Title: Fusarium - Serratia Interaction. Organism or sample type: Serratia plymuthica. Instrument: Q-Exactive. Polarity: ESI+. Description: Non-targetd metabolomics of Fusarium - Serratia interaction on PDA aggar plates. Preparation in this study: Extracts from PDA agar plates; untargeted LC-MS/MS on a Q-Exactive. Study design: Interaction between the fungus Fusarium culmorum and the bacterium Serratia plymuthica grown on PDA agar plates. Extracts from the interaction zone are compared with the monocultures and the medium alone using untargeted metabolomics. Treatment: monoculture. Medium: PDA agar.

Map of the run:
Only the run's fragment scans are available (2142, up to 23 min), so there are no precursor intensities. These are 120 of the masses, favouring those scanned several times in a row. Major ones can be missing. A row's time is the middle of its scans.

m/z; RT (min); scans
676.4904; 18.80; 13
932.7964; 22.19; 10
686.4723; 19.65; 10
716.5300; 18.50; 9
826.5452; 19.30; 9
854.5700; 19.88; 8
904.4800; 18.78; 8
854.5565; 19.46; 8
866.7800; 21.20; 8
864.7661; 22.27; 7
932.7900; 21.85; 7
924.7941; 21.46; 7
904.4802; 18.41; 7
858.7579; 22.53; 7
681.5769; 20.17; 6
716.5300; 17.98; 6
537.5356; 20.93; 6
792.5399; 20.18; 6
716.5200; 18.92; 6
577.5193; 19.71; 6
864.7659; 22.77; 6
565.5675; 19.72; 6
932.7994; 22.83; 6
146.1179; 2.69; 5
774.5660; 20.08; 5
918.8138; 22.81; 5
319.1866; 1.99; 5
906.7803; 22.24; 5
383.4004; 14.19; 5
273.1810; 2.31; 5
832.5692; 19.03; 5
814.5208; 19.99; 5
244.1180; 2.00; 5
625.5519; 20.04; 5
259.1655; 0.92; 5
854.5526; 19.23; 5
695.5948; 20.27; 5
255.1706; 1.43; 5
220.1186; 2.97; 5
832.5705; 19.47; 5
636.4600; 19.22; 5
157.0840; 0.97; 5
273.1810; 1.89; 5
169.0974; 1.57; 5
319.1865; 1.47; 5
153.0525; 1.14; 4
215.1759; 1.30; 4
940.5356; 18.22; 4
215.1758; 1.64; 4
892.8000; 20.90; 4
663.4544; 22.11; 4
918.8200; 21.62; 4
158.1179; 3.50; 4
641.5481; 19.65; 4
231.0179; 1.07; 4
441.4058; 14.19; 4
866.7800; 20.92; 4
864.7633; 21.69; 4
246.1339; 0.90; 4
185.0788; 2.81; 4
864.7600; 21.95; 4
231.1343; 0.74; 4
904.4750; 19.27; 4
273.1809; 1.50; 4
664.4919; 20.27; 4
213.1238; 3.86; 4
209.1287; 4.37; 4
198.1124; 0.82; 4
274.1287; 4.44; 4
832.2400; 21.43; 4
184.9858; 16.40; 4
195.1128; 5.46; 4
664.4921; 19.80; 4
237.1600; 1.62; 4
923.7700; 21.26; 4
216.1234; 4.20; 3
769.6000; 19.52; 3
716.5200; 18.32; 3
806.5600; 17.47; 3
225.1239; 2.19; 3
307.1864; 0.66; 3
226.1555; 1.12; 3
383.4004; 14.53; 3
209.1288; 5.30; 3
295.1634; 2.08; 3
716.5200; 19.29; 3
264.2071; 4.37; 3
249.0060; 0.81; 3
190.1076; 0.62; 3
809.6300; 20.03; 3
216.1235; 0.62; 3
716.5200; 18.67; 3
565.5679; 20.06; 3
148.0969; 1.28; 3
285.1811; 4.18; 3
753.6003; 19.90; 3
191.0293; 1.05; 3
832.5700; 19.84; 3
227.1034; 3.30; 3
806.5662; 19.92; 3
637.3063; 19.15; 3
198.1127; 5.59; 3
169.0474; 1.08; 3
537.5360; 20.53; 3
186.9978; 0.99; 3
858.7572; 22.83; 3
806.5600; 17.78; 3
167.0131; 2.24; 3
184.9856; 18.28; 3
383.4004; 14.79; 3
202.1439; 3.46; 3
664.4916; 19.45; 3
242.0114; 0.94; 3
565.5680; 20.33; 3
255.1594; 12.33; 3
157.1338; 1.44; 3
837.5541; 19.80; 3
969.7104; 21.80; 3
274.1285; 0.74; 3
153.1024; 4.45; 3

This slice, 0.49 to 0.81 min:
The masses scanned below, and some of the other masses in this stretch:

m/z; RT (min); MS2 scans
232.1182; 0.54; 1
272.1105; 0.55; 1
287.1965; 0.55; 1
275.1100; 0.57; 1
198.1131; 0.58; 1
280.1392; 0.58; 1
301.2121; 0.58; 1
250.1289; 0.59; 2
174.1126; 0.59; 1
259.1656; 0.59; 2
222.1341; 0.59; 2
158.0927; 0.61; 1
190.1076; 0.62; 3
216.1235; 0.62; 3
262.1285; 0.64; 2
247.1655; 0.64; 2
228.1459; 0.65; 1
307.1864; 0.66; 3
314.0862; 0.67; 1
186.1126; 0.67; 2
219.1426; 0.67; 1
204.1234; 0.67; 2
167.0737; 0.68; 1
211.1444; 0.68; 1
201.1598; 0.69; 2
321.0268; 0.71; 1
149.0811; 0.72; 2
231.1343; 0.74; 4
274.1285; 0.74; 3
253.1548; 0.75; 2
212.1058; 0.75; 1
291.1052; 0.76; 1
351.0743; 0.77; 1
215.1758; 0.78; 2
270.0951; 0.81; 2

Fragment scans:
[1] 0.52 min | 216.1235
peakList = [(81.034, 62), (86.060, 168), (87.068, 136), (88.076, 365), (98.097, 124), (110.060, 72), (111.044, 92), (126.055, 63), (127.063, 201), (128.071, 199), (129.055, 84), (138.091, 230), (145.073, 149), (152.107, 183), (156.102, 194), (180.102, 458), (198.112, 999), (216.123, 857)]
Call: The ion is C10H18NO4+.
Assigned peaks:
81.034 C5H5O+
86.060 C4H8NO+
88.076 C4H10NO+
98.097 C6H12N+
110.060 C6H8NO+
111.044 C6H7O2+
126.055 C6H8NO2+
128.071 C6H10NO2+
129.055 C6H9O3+
138.091 C8H12NO+
152.107 C9H14NO+
156.102 C8H14NO2+
180.102 C10H14NO2+
198.112 C10H16NO3+
216.123 C10H18NO4+ precursor

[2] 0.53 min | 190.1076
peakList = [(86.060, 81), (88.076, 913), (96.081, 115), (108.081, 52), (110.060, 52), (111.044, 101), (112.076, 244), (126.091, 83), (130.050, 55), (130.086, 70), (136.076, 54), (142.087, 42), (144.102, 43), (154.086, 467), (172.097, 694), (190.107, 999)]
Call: The ion is C8H16NO4+.
Assigned peaks:
86.060 C4H8NO+
88.076 C4H10NO+
96.081 C6H10N+
108.081 C7H10N+
110.060 C6H8NO+
111.044 C6H7O2+
112.076 C6H10NO+
126.091 C7H12NO+
130.050 C5H8NO3+
130.086 C6H12NO2+
136.076 C8H10NO+
142.087 C7H12NO2+
144.102 C7H14NO2+
154.086 C8H12NO2+
172.097 C8H14NO3+
190.107 C8H16NO4+ precursor

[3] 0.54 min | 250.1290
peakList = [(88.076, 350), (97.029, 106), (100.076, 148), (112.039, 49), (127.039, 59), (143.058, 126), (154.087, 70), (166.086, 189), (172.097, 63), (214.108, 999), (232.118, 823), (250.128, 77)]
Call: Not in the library, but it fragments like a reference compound (CC(O)CNC(C=O)C(O)C(O)C(O)CO) offset by +12.0000 = +C. Formula C10H19NO6, [M+H]+. Treat the relationship as a lead only.
Assigned peaks:
88.076 C4H10NO+
97.029 C5H5O2+
100.076 C5H10NO+
127.039 C6H7O3+
154.087 C8H12NO2+
166.086 C9H12NO2+
172.097 C8H14NO3+
214.108 C10H16NO4+
232.118 C10H18NO5+
250.128 C10H20NO6+ precursor

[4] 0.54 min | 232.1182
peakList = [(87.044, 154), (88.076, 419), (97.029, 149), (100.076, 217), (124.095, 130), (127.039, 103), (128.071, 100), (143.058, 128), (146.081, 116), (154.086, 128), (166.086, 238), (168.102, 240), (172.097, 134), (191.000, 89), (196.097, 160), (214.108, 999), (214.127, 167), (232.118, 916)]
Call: Elutes with scan 3, and the two masses fit one molecule, C10H19NO6, as [M+H]+ there and [M+H-H2O]+ here. The ion is then C10H18NO5+.
Assigned peaks:
87.044 C4H7O2+
88.076 C4H10NO+
97.029 C5H5O2+
100.076 C5H10NO+
127.039 C6H7O3+
128.071 C6H10NO2+
146.081 C6H12NO3+
154.086 C8H12NO2+
166.086 C9H12NO2+
168.102 C9H14NO2+
172.097 C8H14NO3+
196.097 C10H14NO3+
214.108 C10H16NO4+
232.118 C10H18NO5+ precursor

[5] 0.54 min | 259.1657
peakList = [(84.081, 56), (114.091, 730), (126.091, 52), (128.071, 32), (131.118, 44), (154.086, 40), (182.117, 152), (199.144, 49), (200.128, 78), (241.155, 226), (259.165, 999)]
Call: C12H23N2O4+; most likely C12H22N2O4 as [M+H]+. No structure assigned.
Assigned peaks:
84.081 C5H10N+
114.091 C6H12NO+
126.091 C7H12NO+
128.071 C6H10NO2+
131.118 C6H15N2O+
154.086 C8H12NO2+
182.117 C10H16NO2+
199.144 C10H19N2O2+
200.128 C10H18NO3+
241.155 C12H21N2O3+
259.165 C12H23N2O4+ precursor
Possible structures for C12H22N2O4 [M+H]+ (probability):
0.20 CC(=O)NCCCCNC(=O)CCCCC(=O)O (in silico)
0.80 something else

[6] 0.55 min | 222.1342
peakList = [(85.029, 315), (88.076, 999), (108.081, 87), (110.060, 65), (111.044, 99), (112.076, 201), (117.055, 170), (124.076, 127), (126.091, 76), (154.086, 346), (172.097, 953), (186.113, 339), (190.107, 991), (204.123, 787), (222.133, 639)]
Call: C9H20NO5+; most likely C9H19NO5 as [M+H]+. No structure assigned.
Assigned peaks:
85.029 C4H5O2+
88.076 C4H10NO+
108.081 C7H10N+
110.060 C6H8NO+
111.044 C6H7O2+
112.076 C6H10NO+
117.055 C5H9O3+
124.076 C7H10NO+
126.091 C7H12NO+
154.086 C8H12NO2+
172.097 C8H14NO3+
186.113 C9H16NO3+
190.107 C8H16NO4+
204.123 C9H18NO4+
222.133 C9H20NO5+ precursor
Possible structures for C9H19NO5 [M+H]+ (probability):
0.07 2-(hydroxymethyl)-1-(2-methoxyethyl)piperidine-3,4,5-triol, COCCN1CC(O)C(O)C(O)C1CO
0.05 COCCNCC1OC(CO)C(O)C1O (in silico)
0.88 something else

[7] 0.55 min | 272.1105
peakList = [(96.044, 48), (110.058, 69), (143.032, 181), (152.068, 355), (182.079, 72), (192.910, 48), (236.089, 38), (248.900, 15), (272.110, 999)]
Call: Appears at about the same time as scan 3, and the two masses fit one molecule, C10H19NO6, as [M+H]+ there and [M+Na]+ here. That would make the ion C10H19NNaO6+.
Assigned peaks:
96.044 C5H6NO+
110.058 C4H9NNaO+
143.032 C4H8NaO4+
152.068 C6H11NNaO2+
182.079 C7H13NNaO3+
272.110 C10H19NNaO6+ precursor
Possible structures for C10H19NO6 [M+Na]+ (probability):
0.12 CC(=O)C(C)NC(C=O)C(O)C(O)C(O)CO (in silico)
0.08 CC(C)C(=O)NC(C=O)C(O)C(O)C(O)CO
0.04 CCCC(=O)NC(C=O)C(O)C(O)C(O)CO
0.76 something else

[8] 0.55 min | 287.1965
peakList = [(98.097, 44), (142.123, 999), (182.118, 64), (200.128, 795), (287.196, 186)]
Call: C14H27N2O4+; most likely C14H26N2O4 as [M+H]+. No structure assigned.
Assigned peaks:
98.097 C6H12N+
142.123 C8H16NO+
182.118 C10H16NO2+
200.128 C10H18NO3+
287.196 C14H27N2O4+ precursor

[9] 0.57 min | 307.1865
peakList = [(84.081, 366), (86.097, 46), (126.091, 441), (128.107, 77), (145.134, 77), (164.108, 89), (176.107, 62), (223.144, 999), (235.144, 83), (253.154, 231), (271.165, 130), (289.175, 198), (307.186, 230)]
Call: C13H27N2O6+; most likely C13H26N2O6 as [M+H]+. No structure assigned. Class: Organooxygen compounds.
Assigned peaks:
84.081 C5H10N+
86.097 C5H12N+
126.091 C7H12NO+
128.107 C7H14NO+
145.134 C7H17N2O+
164.108 C10H14NO+
176.107 C11H14NO+
223.144 C12H19N2O2+
235.144 C13H19N2O2+
253.154 C13H21N2O3+
271.165 C13H23N2O4+
289.175 C13H25N2O5+
307.186 C13H27N2O6+ precursor
Possible structures for C13H26N2O6 [M+H]+ (probability):
0.18 CC(=O)NCCCCCNCC(=O)C(O)C(O)C(O)CO (in silico)
0.03 CC(=O)NCCCCCNCC1(O)OC(CO)C(O)C1O (in silico)
0.79 something else

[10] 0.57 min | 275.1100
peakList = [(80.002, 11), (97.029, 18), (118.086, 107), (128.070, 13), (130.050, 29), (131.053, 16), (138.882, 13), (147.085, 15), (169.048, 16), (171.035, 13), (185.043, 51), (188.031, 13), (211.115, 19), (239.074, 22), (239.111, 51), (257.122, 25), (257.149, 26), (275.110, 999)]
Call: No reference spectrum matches. No formula scored well. By mass alone: 130.050 C5H8NO3+, 118.086 C5H12NO2+, 97.029 C5H5O2+.

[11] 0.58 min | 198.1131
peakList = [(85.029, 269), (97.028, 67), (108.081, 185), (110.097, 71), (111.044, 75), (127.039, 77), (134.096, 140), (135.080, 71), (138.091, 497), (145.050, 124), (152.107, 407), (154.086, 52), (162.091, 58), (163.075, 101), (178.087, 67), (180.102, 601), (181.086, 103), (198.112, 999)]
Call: Formula only (level 4): ion C10H16NO3+; adduct uncertain.
Assigned peaks:
85.029 C4H5O2+
97.028 C5H5O2+
108.081 C7H10N+
110.097 C7H12N+
111.044 C6H7O2+
127.039 C6H7O3+
134.096 C9H12N+
135.080 C9H11O+
138.091 C8H12NO+
152.107 C9H14NO+
154.086 C8H12NO2+
162.091 C10H12NO+
163.075 C10H11O2+
180.102 C10H14NO2+
181.086 C10H13O3+
198.112 C10H16NO3+ precursor

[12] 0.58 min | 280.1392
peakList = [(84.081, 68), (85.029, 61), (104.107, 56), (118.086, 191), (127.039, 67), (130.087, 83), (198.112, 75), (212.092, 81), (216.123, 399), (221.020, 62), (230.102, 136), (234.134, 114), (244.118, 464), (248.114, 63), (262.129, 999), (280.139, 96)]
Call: C11H22NO7+; most likely C11H21NO7 as [M+H]+. No structure assigned. Class: Carboxylic acids and derivatives.
Assigned peaks:
84.081 C5H10N+
85.029 C4H5O2+
104.107 C5H14NO+
118.086 C5H12NO2+
127.039 C6H7O3+
130.087 C6H12NO2+
198.112 C10H16NO3+
212.092 C10H14NO4+
216.123 C10H18NO4+
230.102 C10H16NO5+
234.134 C10H20NO5+
244.118 C11H18NO5+
248.114 C10H18NO6+
262.129 C11H20NO6+
280.139 C11H22NO7+ precursor
Possible structures for C11H21NO7 [M+H]+ (probability):
0.10 N-(1-Deoxy-1-fructosyl)valine, CC(C)C(NCC1(O)OC(CO)C(O)C1O)C(=O)O
0.07 N-(1-deoxy-fructopyranos-1-yl)-valine betaine, CC(C)C(NCC1(O)OCC(O)C(O)C1O)C(=O)O
0.05 CC(C)C(NCC(=O)C(O)C(O)C(O)CO)C(=O)O
0.04 CC(C)C(NC(C=O)C(O)C(O)C(O)CO)C(=O)O
0.74 something else

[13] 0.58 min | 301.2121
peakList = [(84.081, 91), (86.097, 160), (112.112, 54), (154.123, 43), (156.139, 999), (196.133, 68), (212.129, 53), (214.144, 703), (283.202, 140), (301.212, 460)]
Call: The ion is C15H29N2O4+.
Assigned peaks:
84.081 C5H10N+
86.097 C5H12N+
112.112 C7H14N+
154.123 C9H16NO+
156.139 C9H18NO+
196.133 C11H18NO2+
212.129 C11H18NO3+
214.144 C11H20NO3+
283.202 C15H27N2O3+
301.212 C15H29N2O4+ precursor

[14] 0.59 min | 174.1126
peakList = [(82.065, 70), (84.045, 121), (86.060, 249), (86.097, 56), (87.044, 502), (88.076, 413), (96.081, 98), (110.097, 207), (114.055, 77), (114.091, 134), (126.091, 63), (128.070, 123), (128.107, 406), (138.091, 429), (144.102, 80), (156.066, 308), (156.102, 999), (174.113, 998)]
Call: C8H16NO3+; most likely C8H15NO3 as [M+H]+. No structure assigned.
Assigned peaks:
82.065 C5H8N+
84.045 C4H6NO+
86.060 C4H8NO+
86.097 C5H12N+
87.044 C4H7O2+
88.076 C4H10NO+
96.081 C6H10N+
110.097 C7H12N+
114.055 C5H8NO2+
114.091 C6H12NO+
126.091 C7H12NO+
128.070 C6H10NO2+
128.107 C7H14NO+
138.091 C8H12NO+
144.102 C7H14NO2+
156.102 C8H14NO2+
174.113 C8H16NO3+ precursor

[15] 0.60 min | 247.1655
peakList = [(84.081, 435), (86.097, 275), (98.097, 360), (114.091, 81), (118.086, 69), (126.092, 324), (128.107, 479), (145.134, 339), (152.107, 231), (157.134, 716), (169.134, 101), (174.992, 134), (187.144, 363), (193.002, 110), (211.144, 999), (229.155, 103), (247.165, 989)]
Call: C11H23N2O4+; most likely C11H22N2O4 as [M+H]+. No structure assigned.
Assigned peaks:
84.081 C5H10N+
86.097 C5H12N+
98.097 C6H12N+
114.091 C6H12NO+
118.086 C5H12NO2+
126.092 C7H12NO+
128.107 C7H14NO+
145.134 C7H17N2O+
152.107 C9H14NO+
157.134 C8H17N2O+
169.134 C9H17N2O+
187.144 C9H19N2O2+
211.144 C11H19N2O2+
229.155 C11H21N2O3+
247.165 C11H23N2O4+ precursor

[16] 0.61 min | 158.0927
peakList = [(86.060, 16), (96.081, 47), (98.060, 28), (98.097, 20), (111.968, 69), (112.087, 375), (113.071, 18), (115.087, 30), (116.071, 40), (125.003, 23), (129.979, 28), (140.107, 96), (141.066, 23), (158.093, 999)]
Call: C6H12N3O2+; most likely C6H11N3O2 as [M+H]+. No structure assigned.
Assigned peaks:
86.060 C4H8NO+
98.060 C5H8NO+
112.087 C5H10N3+
113.071 C5H9N2O+
115.087 C5H11N2O+
116.071 C5H10NO2+
141.066 C6H9N2O2+
158.093 C6H12N3O2+ precursor

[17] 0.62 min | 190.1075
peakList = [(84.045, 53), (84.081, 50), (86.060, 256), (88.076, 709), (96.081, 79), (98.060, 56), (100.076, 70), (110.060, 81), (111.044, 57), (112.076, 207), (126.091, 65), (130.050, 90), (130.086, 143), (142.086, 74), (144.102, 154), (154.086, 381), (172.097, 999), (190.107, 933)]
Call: The ion is C8H16NO4+.
Assigned peaks:
84.045 C4H6NO+
84.081 C5H10N+
86.060 C4H8NO+
88.076 C4H10NO+
96.081 C6H10N+
98.060 C5H8NO+
100.076 C5H10NO+
110.060 C6H8NO+
111.044 C6H7O2+
112.076 C6H10NO+
126.091 C7H12NO+
130.050 C5H8NO3+
130.086 C6H12NO2+
142.086 C7H12NO2+
144.102 C7H14NO2+
154.086 C8H12NO2+
172.097 C8H14NO3+
190.107 C8H16NO4+ precursor

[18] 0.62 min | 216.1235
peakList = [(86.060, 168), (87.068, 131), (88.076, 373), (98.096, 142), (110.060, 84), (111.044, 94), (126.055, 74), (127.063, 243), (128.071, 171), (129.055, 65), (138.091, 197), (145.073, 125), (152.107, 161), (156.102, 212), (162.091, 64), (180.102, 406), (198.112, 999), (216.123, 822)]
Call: The ion is C10H18NO4+.
Assigned peaks:
86.060 C4H8NO+
88.076 C4H10NO+
98.096 C6H12N+
110.060 C6H8NO+
111.044 C6H7O2+
126.055 C6H8NO2+
128.071 C6H10NO2+
129.055 C6H9O3+
138.091 C8H12NO+
152.107 C9H14NO+
156.102 C8H14NO2+
162.091 C10H12NO+
180.102 C10H14NO2+
198.112 C10H16NO3+
216.123 C10H18NO4+ precursor

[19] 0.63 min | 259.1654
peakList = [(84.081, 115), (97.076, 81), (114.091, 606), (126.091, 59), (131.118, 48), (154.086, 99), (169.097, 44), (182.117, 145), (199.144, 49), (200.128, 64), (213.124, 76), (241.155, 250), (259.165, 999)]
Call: C12H23N2O4+; most likely C12H22N2O4 as [M+H]+. No structure assigned.
Assigned peaks:
84.081 C5H10N+
97.076 C5H9N2+
114.091 C6H12NO+
126.091 C7H12NO+
131.118 C6H15N2O+
154.086 C8H12NO2+
169.097 C8H13N2O2+
182.117 C10H16NO2+
199.144 C10H19N2O2+
200.128 C10H18NO3+
213.124 C10H17N2O3+
241.155 C12H21N2O3+
259.165 C12H23N2O4+ precursor
Possible structures for C12H22N2O4 [M+H]+ (probability):
0.15 CC(=O)NCCCCNC(=O)CCCCC(=O)O (in silico)
0.85 something else

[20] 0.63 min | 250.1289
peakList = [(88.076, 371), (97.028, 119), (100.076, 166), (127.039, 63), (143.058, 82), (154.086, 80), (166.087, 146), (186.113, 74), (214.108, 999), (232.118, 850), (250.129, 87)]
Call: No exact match. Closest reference: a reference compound, CC(O)CNC(C=O)C(O)C(O)C(O)CO ([M+H]+ 238.1285), shifted by +12.0000 (+C). Ion C10H20NO6+, neutral C10H19NO6. The formula is firmer than the structure.
Assigned peaks:
88.076 C4H10NO+
97.028 C5H5O2+
100.076 C5H10NO+
127.039 C6H7O3+
154.086 C8H12NO2+
166.087 C9H12NO2+
186.113 C9H16NO3+
214.108 C10H16NO4+
232.118 C10H18NO5+
250.129 C10H20NO6+ precursor

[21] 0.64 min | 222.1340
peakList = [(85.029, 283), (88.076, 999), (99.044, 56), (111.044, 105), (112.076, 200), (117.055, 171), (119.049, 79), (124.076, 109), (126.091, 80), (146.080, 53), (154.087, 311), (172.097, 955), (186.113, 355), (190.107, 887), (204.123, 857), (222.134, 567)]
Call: C9H20NO5+; most likely C9H19NO5 as [M+H]+. No structure assigned.
Assigned peaks:
85.029 C4H5O2+
88.076 C4H10NO+
99.044 C5H7O2+
111.044 C6H7O2+
112.076 C6H10NO+
117.055 C5H9O3+
119.049 C8H7O+
124.076 C7H10NO+
126.091 C7H12NO+
146.080 C6H12NO3+
154.087 C8H12NO2+
172.097 C8H14NO3+
186.113 C9H16NO3+
190.107 C8H16NO4+
204.123 C9H18NO4+
222.134 C9H20NO5+ precursor
Possible structures for C9H19NO5 [M+H]+ (probability):
0.07 2-(hydroxymethyl)-1-(2-methoxyethyl)piperidine-3,4,5-triol, COCCN1CC(O)C(O)C(O)C1CO
0.05 COCCNCC1OC(CO)C(O)C1O (in silico)
0.88 something else

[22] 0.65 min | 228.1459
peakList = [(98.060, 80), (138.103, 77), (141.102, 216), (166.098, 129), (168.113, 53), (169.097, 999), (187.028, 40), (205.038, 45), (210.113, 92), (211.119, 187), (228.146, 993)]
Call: C9H18N5O2+; most likely C9H17N5O2 as [M+H]+. No structure assigned.
Assigned peaks:
98.060 C5H8NO+
138.103 C7H12N3+
141.102 C7H13N2O+
166.098 C8H12N3O+
168.113 C8H14N3O+
169.097 C8H13N2O2+
211.119 C9H15N4O2+
228.146 C9H18N5O2+ precursor

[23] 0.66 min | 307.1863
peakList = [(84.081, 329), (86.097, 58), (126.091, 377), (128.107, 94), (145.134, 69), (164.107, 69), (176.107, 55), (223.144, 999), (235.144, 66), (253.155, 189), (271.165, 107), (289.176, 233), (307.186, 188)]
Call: C13H27N2O6+; most likely C13H26N2O6 as [M+H]+. No structure assigned.
Assigned peaks:
84.081 C5H10N+
86.097 C5H12N+
126.091 C7H12NO+
128.107 C7H14NO+
145.134 C7H17N2O+
164.107 C10H14NO+
176.107 C11H14NO+
223.144 C12H19N2O2+
235.144 C13H19N2O2+
253.155 C13H21N2O3+
271.165 C13H23N2O4+
289.176 C13H25N2O5+
307.186 C13H27N2O6+ precursor
Possible structures for C13H26N2O6 [M+H]+ (probability):
0.18 CC(=O)NCCCCCNCC(=O)C(O)C(O)C(O)CO (in silico)
0.03 CC(=O)NCCCCCNCC1(O)OC(CO)C(O)C1O (in silico)
0.79 something else

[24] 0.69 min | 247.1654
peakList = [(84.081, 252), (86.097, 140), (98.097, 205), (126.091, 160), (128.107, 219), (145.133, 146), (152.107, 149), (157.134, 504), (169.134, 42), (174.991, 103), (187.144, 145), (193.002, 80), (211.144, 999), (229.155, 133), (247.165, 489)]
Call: C11H23N2O4+; most likely C11H22N2O4 as [M+H]+. No structure assigned.
Assigned peaks:
84.081 C5H10N+
86.097 C5H12N+
98.097 C6H12N+
126.091 C7H12NO+
128.107 C7H14NO+
145.133 C7H17N2O+
152.107 C9H14NO+
157.134 C8H17N2O+
169.134 C9H17N2O+
187.144 C9H19N2O2+
211.144 C11H19N2O2+
229.155 C11H21N2O3+
247.165 C11H23N2O4+ precursor

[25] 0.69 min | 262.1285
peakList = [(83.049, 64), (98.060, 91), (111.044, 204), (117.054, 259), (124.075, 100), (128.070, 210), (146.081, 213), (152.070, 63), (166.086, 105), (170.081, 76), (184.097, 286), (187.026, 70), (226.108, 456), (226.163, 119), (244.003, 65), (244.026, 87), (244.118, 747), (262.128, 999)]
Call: Appears at about the same time as scan 12, and the two masses fit one molecule, C11H21NO7, as [M+H]+ there and [M+H-H2O]+ here. So this ion is probably C11H20NO6+.
Assigned peaks:
83.049 C5H7O+
98.060 C5H8NO+
111.044 C6H7O2+
117.054 C5H9O3+
124.075 C7H10NO+
128.070 C6H10NO2+
146.081 C6H12NO3+
152.070 C8H10NO2+
166.086 C9H12NO2+
170.081 C8H12NO3+
184.097 C9H14NO3+
226.108 C11H16NO4+
244.118 C11H18NO5+
262.128 C11H20NO6+ precursor
Possible structures for C11H19NO6 [M+H]+ (probability):
0.11 Mycosporine serinol, COC1=C(NC(CO)CO)CC(O)(CO)CC1=O
0.89 something else

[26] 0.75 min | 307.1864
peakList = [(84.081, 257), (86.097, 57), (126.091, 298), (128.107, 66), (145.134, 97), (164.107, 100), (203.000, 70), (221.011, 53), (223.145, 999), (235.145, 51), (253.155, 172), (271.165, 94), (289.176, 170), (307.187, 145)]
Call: C13H27N2O6+; most likely C13H26N2O6 as [M+H]+. No structure assigned.
Assigned peaks:
84.081 C5H10N+
86.097 C5H12N+
126.091 C7H12NO+
128.107 C7H14NO+
145.134 C7H17N2O+
164.107 C10H14NO+
223.145 C12H19N2O2+
235.145 C13H19N2O2+
253.155 C13H21N2O3+
271.165 C13H23N2O4+
289.176 C13H25N2O5+
307.187 C13H27N2O6+ precursor
Possible structures for C13H26N2O6 [M+H]+ (probability):
0.18 CC(=O)NCCCCCNCC(=O)C(O)C(O)C(O)CO (in silico)
0.03 CC(=O)NCCCCCNCC1(O)OC(CO)C(O)C1O (in silico)
0.79 something else

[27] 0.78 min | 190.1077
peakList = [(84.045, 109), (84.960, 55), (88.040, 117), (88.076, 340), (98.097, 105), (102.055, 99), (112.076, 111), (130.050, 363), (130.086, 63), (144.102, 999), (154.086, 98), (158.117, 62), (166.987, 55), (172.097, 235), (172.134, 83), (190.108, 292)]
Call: The ion is C8H16NO4+.
Assigned peaks:
84.045 C4H6NO+
88.040 C3H6NO2+
88.076 C4H10NO+
98.097 C6H12N+
102.055 C4H8NO2+
112.076 C6H10NO+
130.050 C5H8NO3+
130.086 C6H12NO2+
144.102 C7H14NO2+
154.086 C8H12NO2+
172.097 C8H14NO3+
190.108 C8H16NO4+ precursor

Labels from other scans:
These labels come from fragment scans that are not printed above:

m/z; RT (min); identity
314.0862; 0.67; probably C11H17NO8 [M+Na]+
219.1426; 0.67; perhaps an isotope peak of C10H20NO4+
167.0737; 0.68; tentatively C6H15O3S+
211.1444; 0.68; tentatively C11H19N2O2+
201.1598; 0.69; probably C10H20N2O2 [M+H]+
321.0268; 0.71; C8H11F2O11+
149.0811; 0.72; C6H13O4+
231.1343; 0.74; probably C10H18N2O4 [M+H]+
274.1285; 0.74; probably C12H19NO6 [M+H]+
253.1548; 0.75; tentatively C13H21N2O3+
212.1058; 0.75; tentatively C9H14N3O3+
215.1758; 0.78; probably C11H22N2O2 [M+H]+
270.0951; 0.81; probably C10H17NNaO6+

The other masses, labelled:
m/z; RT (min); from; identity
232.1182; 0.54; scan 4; C10H18NO5+
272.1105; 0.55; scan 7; probably C10H19NO6 [M+Na]+
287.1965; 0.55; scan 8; probably C14H26N2O4 [M+H]+
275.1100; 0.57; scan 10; unknown
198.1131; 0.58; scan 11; C10H16NO3+
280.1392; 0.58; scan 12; probably C11H21NO7 [M+H]+
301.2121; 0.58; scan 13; C15H29N2O4+
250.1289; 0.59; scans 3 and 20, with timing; probably C10H19NO6 [M+H]+, though it may just be [M+Na]+ of the molecule that gives 228.1459 (C9H17N5O2)
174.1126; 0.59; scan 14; probably C8H15NO3 [M+H]+
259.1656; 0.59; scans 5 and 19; probably C12H22N2O4 [M+H]+
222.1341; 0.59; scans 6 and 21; probably C9H19NO5 [M+H]+
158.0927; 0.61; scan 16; probably C6H11N3O2 [M+H]+
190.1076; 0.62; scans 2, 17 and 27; C8H16NO4+
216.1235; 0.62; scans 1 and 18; C10H18NO4+
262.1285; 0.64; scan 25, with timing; probably [M+H-H2O]+ of the molecule that gives 280.1392 (C11H21NO7)
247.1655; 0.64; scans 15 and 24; probably C11H22N2O4 [M+H]+
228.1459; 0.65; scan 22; probably C9H17N5O2 [M+H]+
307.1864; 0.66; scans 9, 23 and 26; probably C13H26N2O6 [M+H]+
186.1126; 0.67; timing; probably [M+H-2H2O]+ of the molecule that gives 222.1341 (C9H19NO5)
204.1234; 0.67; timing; probably [M+H-H2O]+ of the molecule that gives 222.1341 (C9H19NO5)
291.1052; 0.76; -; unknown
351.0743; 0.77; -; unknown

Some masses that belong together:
- At 0.58 min, 2 masses probably come from one molecule, C11H21NO7: 280.1392 [M+H]+ and 262.1285 [M+H-H2O]+.
- At 0.59 min, 3 masses probably come from one molecule, C9H19NO5: 222.1341 [M+H]+, 204.1234 [M+H-H2O]+ and 186.1126 [M+H-2H2O]+.